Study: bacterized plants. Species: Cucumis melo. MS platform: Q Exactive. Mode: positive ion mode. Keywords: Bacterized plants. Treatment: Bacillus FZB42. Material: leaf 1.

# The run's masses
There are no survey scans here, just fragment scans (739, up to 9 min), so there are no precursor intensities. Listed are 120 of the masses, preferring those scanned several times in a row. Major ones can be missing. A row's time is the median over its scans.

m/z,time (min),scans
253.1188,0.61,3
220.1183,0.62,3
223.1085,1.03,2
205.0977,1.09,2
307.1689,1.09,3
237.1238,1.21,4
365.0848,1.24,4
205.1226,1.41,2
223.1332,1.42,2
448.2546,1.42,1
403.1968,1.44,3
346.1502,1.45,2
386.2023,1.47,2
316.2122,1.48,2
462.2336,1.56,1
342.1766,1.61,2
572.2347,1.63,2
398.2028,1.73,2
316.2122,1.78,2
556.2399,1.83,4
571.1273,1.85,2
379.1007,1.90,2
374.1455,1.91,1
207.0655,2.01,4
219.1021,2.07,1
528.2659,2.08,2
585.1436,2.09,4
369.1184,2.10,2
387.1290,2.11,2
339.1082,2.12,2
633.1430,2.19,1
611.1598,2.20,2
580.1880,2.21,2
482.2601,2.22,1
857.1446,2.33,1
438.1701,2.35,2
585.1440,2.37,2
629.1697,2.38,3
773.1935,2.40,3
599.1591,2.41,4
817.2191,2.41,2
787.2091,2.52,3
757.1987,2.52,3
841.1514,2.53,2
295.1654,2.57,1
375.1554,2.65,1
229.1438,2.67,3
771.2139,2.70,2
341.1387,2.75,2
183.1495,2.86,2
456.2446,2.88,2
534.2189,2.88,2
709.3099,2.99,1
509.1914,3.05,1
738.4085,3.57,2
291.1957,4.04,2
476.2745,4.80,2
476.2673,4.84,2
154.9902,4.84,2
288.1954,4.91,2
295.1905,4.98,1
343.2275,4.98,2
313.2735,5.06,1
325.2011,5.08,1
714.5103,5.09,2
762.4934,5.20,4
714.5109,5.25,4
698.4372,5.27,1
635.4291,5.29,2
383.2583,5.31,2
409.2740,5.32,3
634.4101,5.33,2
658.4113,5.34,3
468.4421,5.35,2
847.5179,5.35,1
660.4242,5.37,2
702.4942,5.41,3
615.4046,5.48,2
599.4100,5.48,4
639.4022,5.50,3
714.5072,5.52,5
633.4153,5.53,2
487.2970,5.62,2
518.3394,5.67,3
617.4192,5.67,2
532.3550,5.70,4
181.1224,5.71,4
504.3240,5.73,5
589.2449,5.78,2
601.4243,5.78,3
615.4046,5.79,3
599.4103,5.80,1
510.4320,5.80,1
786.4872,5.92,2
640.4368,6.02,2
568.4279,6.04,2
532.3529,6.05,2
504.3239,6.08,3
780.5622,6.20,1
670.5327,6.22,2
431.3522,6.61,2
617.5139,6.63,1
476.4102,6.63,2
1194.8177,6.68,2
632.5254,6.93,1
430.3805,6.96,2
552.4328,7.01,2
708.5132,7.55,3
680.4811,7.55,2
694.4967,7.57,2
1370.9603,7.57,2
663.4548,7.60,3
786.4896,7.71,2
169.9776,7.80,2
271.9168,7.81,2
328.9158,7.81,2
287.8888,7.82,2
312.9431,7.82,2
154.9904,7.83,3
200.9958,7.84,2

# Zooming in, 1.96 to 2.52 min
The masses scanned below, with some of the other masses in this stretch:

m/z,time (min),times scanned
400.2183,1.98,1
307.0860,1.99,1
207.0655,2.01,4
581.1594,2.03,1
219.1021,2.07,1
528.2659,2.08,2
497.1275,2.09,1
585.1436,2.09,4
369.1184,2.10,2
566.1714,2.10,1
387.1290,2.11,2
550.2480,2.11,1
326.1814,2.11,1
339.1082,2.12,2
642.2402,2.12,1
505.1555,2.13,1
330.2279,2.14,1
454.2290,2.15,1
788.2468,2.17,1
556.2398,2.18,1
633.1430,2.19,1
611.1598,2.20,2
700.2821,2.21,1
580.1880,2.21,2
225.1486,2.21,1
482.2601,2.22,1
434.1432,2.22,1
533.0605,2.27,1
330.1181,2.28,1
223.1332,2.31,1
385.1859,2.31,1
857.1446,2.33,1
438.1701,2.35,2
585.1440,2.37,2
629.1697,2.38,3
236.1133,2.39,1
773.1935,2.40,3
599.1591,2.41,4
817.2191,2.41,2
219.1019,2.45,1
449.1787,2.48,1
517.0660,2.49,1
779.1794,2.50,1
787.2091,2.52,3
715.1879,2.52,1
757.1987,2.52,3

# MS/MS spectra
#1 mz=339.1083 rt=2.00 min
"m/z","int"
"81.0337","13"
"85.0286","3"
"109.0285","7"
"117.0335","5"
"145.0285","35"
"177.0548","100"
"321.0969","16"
Ion formula C16H19O8+; adduct and structure open. (p = 1.00). Likely class: Cinnamic acids and derivatives.
Peak formulas, by exact mass: 81.0337 = C5H5O+ | 109.0285 = C6H5O2+ | 117.0335 = C8H5O+ | 145.0285 = C9H5O2+ | 177.0548 = C10H9O3+ | 321.0969 = C16H17O7+ loss of H2O

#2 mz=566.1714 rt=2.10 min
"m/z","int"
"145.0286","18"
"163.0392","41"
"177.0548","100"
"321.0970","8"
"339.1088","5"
Ranked ion formulas (unconfirmed): C22H32NO16+, score 0.70. If C22H32NO16+: assigned ions: 339.1088 C16H19O8+, 321.0970 C16H17O7+, 177.0548 C10H9O3+, 163.0392 C9H7O3+, 145.0286 C9H5O2+.

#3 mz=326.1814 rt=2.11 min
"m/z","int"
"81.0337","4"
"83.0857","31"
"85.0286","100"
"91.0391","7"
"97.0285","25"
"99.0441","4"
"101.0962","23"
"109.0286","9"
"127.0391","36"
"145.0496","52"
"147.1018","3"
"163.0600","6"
C13H28NO8+; most likely C13H24O8 as [M+NH4]+. No structure assigned. (p = 0.98). Likely class: Fatty Acyls.
Peak formulas, by exact mass: 83.0857 = C6H11+ | 85.0286 = C4H5O2+ | 91.0391 = C3H7O3+ | 97.0285 = C5H5O2+ | 99.0441 = C5H7O2+ | 101.0962 = C6H13O+ | 109.0286 = C6H5O2+ | 127.0391 = C6H7O3+ | 145.0496 = C6H9O4+ | 163.0600 = C6H11O5+

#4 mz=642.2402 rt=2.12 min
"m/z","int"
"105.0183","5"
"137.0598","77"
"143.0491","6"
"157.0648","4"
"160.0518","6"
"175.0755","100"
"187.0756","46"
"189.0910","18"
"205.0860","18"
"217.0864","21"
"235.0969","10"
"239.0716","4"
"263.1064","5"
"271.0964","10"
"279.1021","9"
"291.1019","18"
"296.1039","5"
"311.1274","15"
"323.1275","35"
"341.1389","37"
C29H40NO15+; most likely C29H36O15 as [M+NH4]+. No structure assigned. (p = 0.99). Likely class: Lignan glycosides.
Peak formulas, by exact mass: 105.0183 = C3H5O4+ | 137.0598 = C8H9O2+ | 143.0491 = C10H7O+ | 157.0648 = C11H9O+ | 175.0755 = C11H11O2+ | 187.0756 = C12H11O2+ | 189.0910 = C12H13O2+ | 205.0860 = C12H13O3+ | 217.0864 = C13H13O3+ | 235.0969 = C13H15O4+ | 263.1064 = C18H15O2+ | 271.0964 = C16H15O4+ | 279.1021 = C18H15O3+ | 291.1019 = C19H15O3+ | 311.1274 = C19H19O4+ | 323.1275 = C20H19O4+ | 341.1389 = C20H21O5+

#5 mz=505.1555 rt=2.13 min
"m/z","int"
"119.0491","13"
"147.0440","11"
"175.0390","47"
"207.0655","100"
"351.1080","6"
Ion formula C21H29O14+; adduct and structure open. (p = 1.00). Likely class: Fatty Acyls.
Peak formulas, by exact mass: 119.0491 = C8H7O+ | 147.0440 = C9H7O2+ | 175.0390 = C10H7O3+ | 207.0655 = C11H11O4+ | 351.1080 = C17H19O8+

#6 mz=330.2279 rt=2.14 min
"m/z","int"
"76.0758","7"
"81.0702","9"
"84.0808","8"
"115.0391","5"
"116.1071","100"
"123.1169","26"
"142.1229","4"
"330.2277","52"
C17H32NO5+; most likely C17H31NO5 as [M+H]+. No structure assigned. (p = 0.97). Likely class: Fatty Acyls.
Peak formulas, by exact mass: 76.0758 = C3H10NO+ | 81.0702 = C6H9+ | 84.0808 = C5H10N+ | 115.0391 = C5H7O3+ | 116.1071 = C6H14NO+ | 123.1169 = C9H15+ | 142.1229 = C8H16NO+ | 330.2277 = C17H32NO5+ precursor
Possible structures for C17H31NO5 [M+H]+ (probability): COCCN1C(C)(C)CC(OC(=O)CCCC(=O)O)CC1(C)C (in silico): 9% | COCCN1C(C)(C)CC(OC(=O)CCC(=O)OC)CC1(C)C (in silico): 6% | other: 85%

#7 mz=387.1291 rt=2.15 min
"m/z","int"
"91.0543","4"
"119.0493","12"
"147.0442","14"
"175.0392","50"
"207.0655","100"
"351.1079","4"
C17H23O10+; most likely C17H22O10 as [M+H]+. No structure assigned. (p = 0.99). Likely class: Cinnamic acids and derivatives.
Peak formulas, by exact mass: 119.0493 = C8H7O+ | 147.0442 = C9H7O2+ | 175.0392 = C10H7O3+ | 207.0655 = C11H11O4+
Possible structures for C17H22O10 [M+H]+ (probability): COc1cc(C=CC(=O)OCC2OC(O)C(O)C(O)C2O)cc(OC)c1O: 11% | Sinapoylhexoside, COc1cc(C=CC(=O)OC2OC(CO)C(O)C(O)C2O)cc(OC)c1O: 10% | other: 79%

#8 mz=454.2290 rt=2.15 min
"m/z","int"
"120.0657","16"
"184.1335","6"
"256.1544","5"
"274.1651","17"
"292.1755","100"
Ion formula C19H36NO11+; adduct and structure open. (p = 0.93). Likely class: Fatty Acyls.
Peak formulas, by exact mass: 120.0657 = C4H10NO3+ | 184.1335 = C10H18NO2+ | 256.1544 = C13H22NO4+ | 274.1651 = C13H24NO5+ | 292.1755 = C13H26NO6+

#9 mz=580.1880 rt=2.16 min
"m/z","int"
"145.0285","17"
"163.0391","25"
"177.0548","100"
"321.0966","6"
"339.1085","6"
C23H34NO16+; most likely C23H30O16 as [M+NH4]+. No structure assigned. Another ion of the same compound would help confirm this. (p = 0.79).
Peak formulas, by exact mass: 145.0285 = C9H5O2+ | 163.0391 = C9H7O3+ | 177.0548 = C10H9O3+ | 321.0966 = C16H17O7+ | 339.1085 = C16H19O8+

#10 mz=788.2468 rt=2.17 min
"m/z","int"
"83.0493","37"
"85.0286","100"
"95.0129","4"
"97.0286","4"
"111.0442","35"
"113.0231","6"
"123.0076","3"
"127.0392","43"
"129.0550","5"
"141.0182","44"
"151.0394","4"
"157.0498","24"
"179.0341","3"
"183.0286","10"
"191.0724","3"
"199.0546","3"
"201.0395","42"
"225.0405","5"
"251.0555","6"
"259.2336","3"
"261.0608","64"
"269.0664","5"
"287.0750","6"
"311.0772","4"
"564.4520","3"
C30H46NO23+; most likely C30H42O23 as [M+NH4]+. No structure assigned. (p = 0.86).
Peak formulas, by exact mass: 83.0493 = C5H7O+ | 85.0286 = C4H5O2+ | 111.0442 = C6H7O2+ | 113.0231 = C5H5O3+ | 127.0392 = C6H7O3+ | 129.0550 = C6H9O3+ | 141.0182 = C6H5O4+ | 151.0394 = C8H7O3+ | 157.0498 = C7H9O4+ | 183.0286 = C8H7O5+ | 201.0395 = C8H9O6+ | 225.0405 = C10H9O6+ | 251.0555 = C12H11O6+ | 261.0608 = C10H13O8+ | 269.0664 = C12H13O7+ | 311.0772 = C14H15O8+

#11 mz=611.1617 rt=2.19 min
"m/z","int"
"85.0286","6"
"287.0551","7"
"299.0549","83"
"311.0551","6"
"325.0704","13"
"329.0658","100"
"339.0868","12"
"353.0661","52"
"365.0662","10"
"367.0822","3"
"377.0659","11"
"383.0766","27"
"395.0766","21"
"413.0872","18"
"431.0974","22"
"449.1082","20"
Ion formula C27H31O16+; adduct and structure open. (p = 1.00). Likely class: Flavonoids.
Peak formulas, by exact mass: 85.0286 = C4H5O2+ | 287.0551 = C15H11O6+ | 299.0549 = C16H11O6+ | 311.0551 = C17H11O6+ | 325.0704 = C18H13O6+ | 329.0658 = C17H13O7+ | 339.0868 = C19H15O6+ | 353.0661 = C19H13O7+ | 383.0766 = C20H15O8+ | 413.0872 = C21H17O9+ | 431.0974 = C21H19O10+ | 449.1082 = C21H21O11+

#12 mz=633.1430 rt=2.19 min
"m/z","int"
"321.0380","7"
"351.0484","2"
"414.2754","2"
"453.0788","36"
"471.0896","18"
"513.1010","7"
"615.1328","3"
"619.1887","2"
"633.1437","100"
[M+Na]+ of C27H30O16; a weak lead is Lutonarin, O=c1cc(-c2ccc(O)c(O)c2)oc2cc(OC3OC(CO)C(O)C(O)C3O)c(C3OC(CO)C(O)C(O)C3O)c(O)c12 or something close to it. (p = 0.53). Likely class: Flavonoids.
Peak formulas, by exact mass: 321.0380 = C16H10NaO6+ | 351.0484 = C17H12NaO7+ | 453.0788 = C21H18NaO10+ | 471.0896 = C21H20NaO11+ | 513.1010 = C23H22NaO12+ | 615.1328 = C27H28NaO15+ loss of H2O | 633.1437 = C27H30NaO16+ precursor
Possible structures for C27H30O16 [M+Na]+ (probability): Lutonarin, O=c1cc(-c2ccc(O)c(O)c2)oc2cc(OC3OC(CO)C(O)C(O)C3O)c(C3OC(CO)C(O)C(O)C3O)c(O)c12: 20% | Meloside L, O=c1cc(-c2ccc(O)c(O)c2)oc2cc(O)c(C3OC(CO)C(O)C(O)C3OC3OC(CO)C(O)C(O)C3O)c(O)c12: 6% | 2''-O-Galactopyranosylorientin, O=c1cc(-c2ccc(O)c(O)c2)oc2c(C3OC(CO)C(O)C(O)C3OC3OC(CO)C(O)C(O)C3O)c(O)cc(O)c12: 4% | other: 70%

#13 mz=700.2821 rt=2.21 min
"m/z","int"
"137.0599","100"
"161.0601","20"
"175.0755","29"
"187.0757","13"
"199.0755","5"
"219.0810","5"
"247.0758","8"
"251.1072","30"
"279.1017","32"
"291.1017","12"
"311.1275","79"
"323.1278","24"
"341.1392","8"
[M+NH4]+ of C32H42O16; a weak lead is COc1cc(C2Oc3c(OC)cc(C=CCOC4OC(CO)C(O)C(O)C4O)cc3C2CO)ccc1OC1OC(CO)C(O)C(O)C1O or something close to it. (p = 0.53).
Peak formulas, by exact mass: 137.0599 = C8H9O2+ | 161.0601 = C10H9O2+ | 175.0755 = C11H11O2+ | 187.0757 = C12H11O2+ | 199.0755 = C13H11O2+ | 219.0810 = C16H11O+ | 247.0758 = C17H11O2+ | 251.1072 = C17H15O2+ | 279.1017 = C18H15O3+ | 291.1017 = C19H15O3+ | 311.1275 = C19H19O4+ | 323.1278 = C20H19O4+ | 341.1392 = C20H21O5+

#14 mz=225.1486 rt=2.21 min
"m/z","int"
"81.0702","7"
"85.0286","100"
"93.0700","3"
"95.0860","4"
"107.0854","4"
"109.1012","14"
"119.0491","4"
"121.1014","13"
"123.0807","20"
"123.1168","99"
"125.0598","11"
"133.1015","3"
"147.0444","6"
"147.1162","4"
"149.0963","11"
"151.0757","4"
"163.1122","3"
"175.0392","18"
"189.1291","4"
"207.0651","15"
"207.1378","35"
Ion formula C13H21O3+; adduct and structure open. (p = 1.00).
Peak formulas, by exact mass: 81.0702 = C6H9+ | 85.0286 = C4H5O2+ | 107.0854 = C8H11+ | 109.1012 = C8H13+ | 121.1014 = C9H13+ | 123.0807 = C8H11O+ | 123.1168 = C9H15+ | 125.0598 = C7H9O2+ | 147.1162 = C11H15+ loss of C2H6O3 | 149.0963 = C10H13O+ loss of C3H8O2 | 207.1378 = C13H19O2+ loss of H2O

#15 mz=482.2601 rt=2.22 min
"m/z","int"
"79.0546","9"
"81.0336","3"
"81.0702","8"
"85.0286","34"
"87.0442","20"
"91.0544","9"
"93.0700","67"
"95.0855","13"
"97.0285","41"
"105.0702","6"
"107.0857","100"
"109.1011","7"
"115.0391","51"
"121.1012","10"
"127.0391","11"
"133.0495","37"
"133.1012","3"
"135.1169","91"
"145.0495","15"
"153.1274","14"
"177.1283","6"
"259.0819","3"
C21H40NO11+; most likely C21H36O11 as [M+NH4]+. No structure assigned. (p = 0.99). Likely class: Prenol lipids.
Peak formulas, by exact mass: 79.0546 = C6H7+ | 81.0702 = C6H9+ | 85.0286 = C4H5O2+ | 87.0442 = C4H7O2+ | 91.0544 = C7H7+ | 93.0700 = C7H9+ | 95.0855 = C7H11+ | 97.0285 = C5H5O2+ | 105.0702 = C8H9+ | 107.0857 = C8H11+ | 109.1011 = C8H13+ | 115.0391 = C5H7O3+ | 121.1012 = C9H13+ | 127.0391 = C6H7O3+ | 133.0495 = C5H9O4+ | 135.1169 = C10H15+ | 145.0495 = C6H9O4+ | 153.1274 = C10H17O+ | 177.1283 = C12H17O+

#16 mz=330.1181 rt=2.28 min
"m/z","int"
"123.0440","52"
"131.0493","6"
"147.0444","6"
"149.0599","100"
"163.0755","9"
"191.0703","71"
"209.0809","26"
C14H20NO8+; most likely C14H16O8 as [M+NH4]+. No structure assigned. (p = 0.72).
Peak formulas, by exact mass: 123.0440 = C7H7O2+ | 131.0493 = C9H7O+ | 147.0444 = C9H7O2+ | 149.0599 = C9H9O2+ | 163.0755 = C10H11O2+ | 191.0703 = C11H11O3+ | 209.0809 = C11H13O4+

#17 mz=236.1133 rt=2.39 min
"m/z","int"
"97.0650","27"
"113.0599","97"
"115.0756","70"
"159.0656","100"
C9H18NO6+; most likely C9H14O6 as [M+NH4]+. No structure assigned. (p = 0.86).
Peak formulas, by exact mass: 97.0650 = C6H9O+ | 113.0599 = C6H9O2+ | 115.0756 = C6H11O2+ | 159.0656 = C7H11O4+ loss of C2H7NO2
Possible structures for C9H14O6 [M+NH4]+ (probability): triacetin, CC(=O)OCC(COC(C)=O)OC(C)=O: 22% | other: 78%

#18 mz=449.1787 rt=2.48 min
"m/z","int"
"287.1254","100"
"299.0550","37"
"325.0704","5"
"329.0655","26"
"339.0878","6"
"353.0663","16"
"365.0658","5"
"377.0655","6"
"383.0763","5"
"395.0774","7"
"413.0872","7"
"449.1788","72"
C21H30NaO9+; most likely C21H30O9 as [M+Na]+. No structure assigned. (p = 0.80).
Peak formulas, by exact mass: 287.1254 = C15H20NaO4+ | 449.1788 = C21H30NaO9+ precursor

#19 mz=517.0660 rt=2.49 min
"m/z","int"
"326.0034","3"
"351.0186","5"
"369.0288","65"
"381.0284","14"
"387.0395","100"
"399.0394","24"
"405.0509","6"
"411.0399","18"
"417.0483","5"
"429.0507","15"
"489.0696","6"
Ranked ion formulas (unconfirmed): C14H22NaO19+, score 0.62. If right, neutral C14H22O19, [M+Na]+. If C14H22NaO19+: assigned ions: 489.0696 C13H22NaO18+, 417.0483 C10H18NaO16+, 405.0509 C11H17O16+, 399.0394 C10H16NaO15+, 387.0395 C9H16NaO15+, 381.0284 C10H14NaO14+, 369.0288 C9H14NaO14+.

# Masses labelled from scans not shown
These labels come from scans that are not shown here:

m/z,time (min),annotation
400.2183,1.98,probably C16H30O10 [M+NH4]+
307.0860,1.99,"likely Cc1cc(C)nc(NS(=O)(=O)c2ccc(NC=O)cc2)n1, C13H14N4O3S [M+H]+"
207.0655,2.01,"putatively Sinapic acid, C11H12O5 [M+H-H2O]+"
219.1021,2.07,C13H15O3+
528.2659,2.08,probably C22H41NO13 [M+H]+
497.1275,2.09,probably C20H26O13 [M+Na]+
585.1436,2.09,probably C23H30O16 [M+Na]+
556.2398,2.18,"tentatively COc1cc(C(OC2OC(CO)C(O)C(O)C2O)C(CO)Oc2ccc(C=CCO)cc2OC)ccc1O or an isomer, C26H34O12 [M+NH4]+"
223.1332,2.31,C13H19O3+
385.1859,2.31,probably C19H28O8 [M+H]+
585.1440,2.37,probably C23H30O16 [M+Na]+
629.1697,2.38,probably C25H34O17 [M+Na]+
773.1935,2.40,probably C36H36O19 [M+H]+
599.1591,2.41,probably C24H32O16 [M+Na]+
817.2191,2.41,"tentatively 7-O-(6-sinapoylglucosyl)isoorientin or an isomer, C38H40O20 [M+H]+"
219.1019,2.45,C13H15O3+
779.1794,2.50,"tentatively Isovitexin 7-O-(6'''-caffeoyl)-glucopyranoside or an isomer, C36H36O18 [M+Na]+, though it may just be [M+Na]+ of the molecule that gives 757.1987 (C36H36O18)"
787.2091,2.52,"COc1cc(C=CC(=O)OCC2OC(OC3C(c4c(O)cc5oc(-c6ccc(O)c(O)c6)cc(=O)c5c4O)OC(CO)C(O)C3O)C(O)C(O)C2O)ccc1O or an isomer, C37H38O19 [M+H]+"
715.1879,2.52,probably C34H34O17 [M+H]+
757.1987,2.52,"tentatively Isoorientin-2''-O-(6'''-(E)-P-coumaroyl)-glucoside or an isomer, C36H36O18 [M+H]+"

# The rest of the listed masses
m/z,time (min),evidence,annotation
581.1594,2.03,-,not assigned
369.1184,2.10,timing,probably [M+H-H2O]+ of the molecule that gives 387.1290 (C17H22O10)
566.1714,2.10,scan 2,not assigned
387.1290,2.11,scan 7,probably C17H22O10 [M+H]+
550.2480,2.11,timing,probably [M+Na]+ of the molecule that gives 528.2659 (C22H41NO13)
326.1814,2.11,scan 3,probably C13H24O8 [M+NH4]+
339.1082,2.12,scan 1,C16H19O8+
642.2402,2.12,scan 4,probably C29H36O15 [M+NH4]+
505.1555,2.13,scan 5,C21H29O14+
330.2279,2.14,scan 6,probably C17H31NO5 [M+H]+
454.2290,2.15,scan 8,C19H36NO11+
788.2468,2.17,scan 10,probably C30H42O23 [M+NH4]+
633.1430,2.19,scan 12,"tentatively Lutonarin or an isomer, C27H30O16 [M+Na]+"
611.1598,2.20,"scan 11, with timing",probably [M+H]+ of the molecule that gives 633.1430 (tentatively Lutonarin or an isomer)
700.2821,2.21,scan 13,"tentatively COc1cc(C2Oc3c(OC)cc(C=CCOC4OC(CO)C(O)C(O)C4O)cc3C2CO)ccc1OC1OC(CO)C(O)C(O)C1O or an isomer, C32H42O16 [M+NH4]+"
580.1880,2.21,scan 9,probably C23H30O16 [M+NH4]+
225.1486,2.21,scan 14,C13H21O3+
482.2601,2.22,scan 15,probably C21H36O11 [M+NH4]+
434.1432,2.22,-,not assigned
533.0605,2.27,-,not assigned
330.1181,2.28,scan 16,probably C14H16O8 [M+NH4]+
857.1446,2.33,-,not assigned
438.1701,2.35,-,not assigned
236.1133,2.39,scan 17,probably C9H14O6 [M+NH4]+
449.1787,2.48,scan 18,probably C21H30O9 [M+Na]+
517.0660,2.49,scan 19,not assigned

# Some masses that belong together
- At 2.08 min, 2 masses probably come from one molecule, C22H41NO13: 528.2659 [M+H]+ and 550.2480 [M+Na]+.
- At 2.11 min, 2 masses probably come from one molecule, C17H22O10: 387.1290 [M+H]+ and 369.1184 [M+H-H2O]+.
- At 2.19 min, 2 masses probably come from one molecule, tentatively Lutonarin or an isomer (C27H30O16): 633.1430 [M+Na]+ and 611.1598 [M+H]+.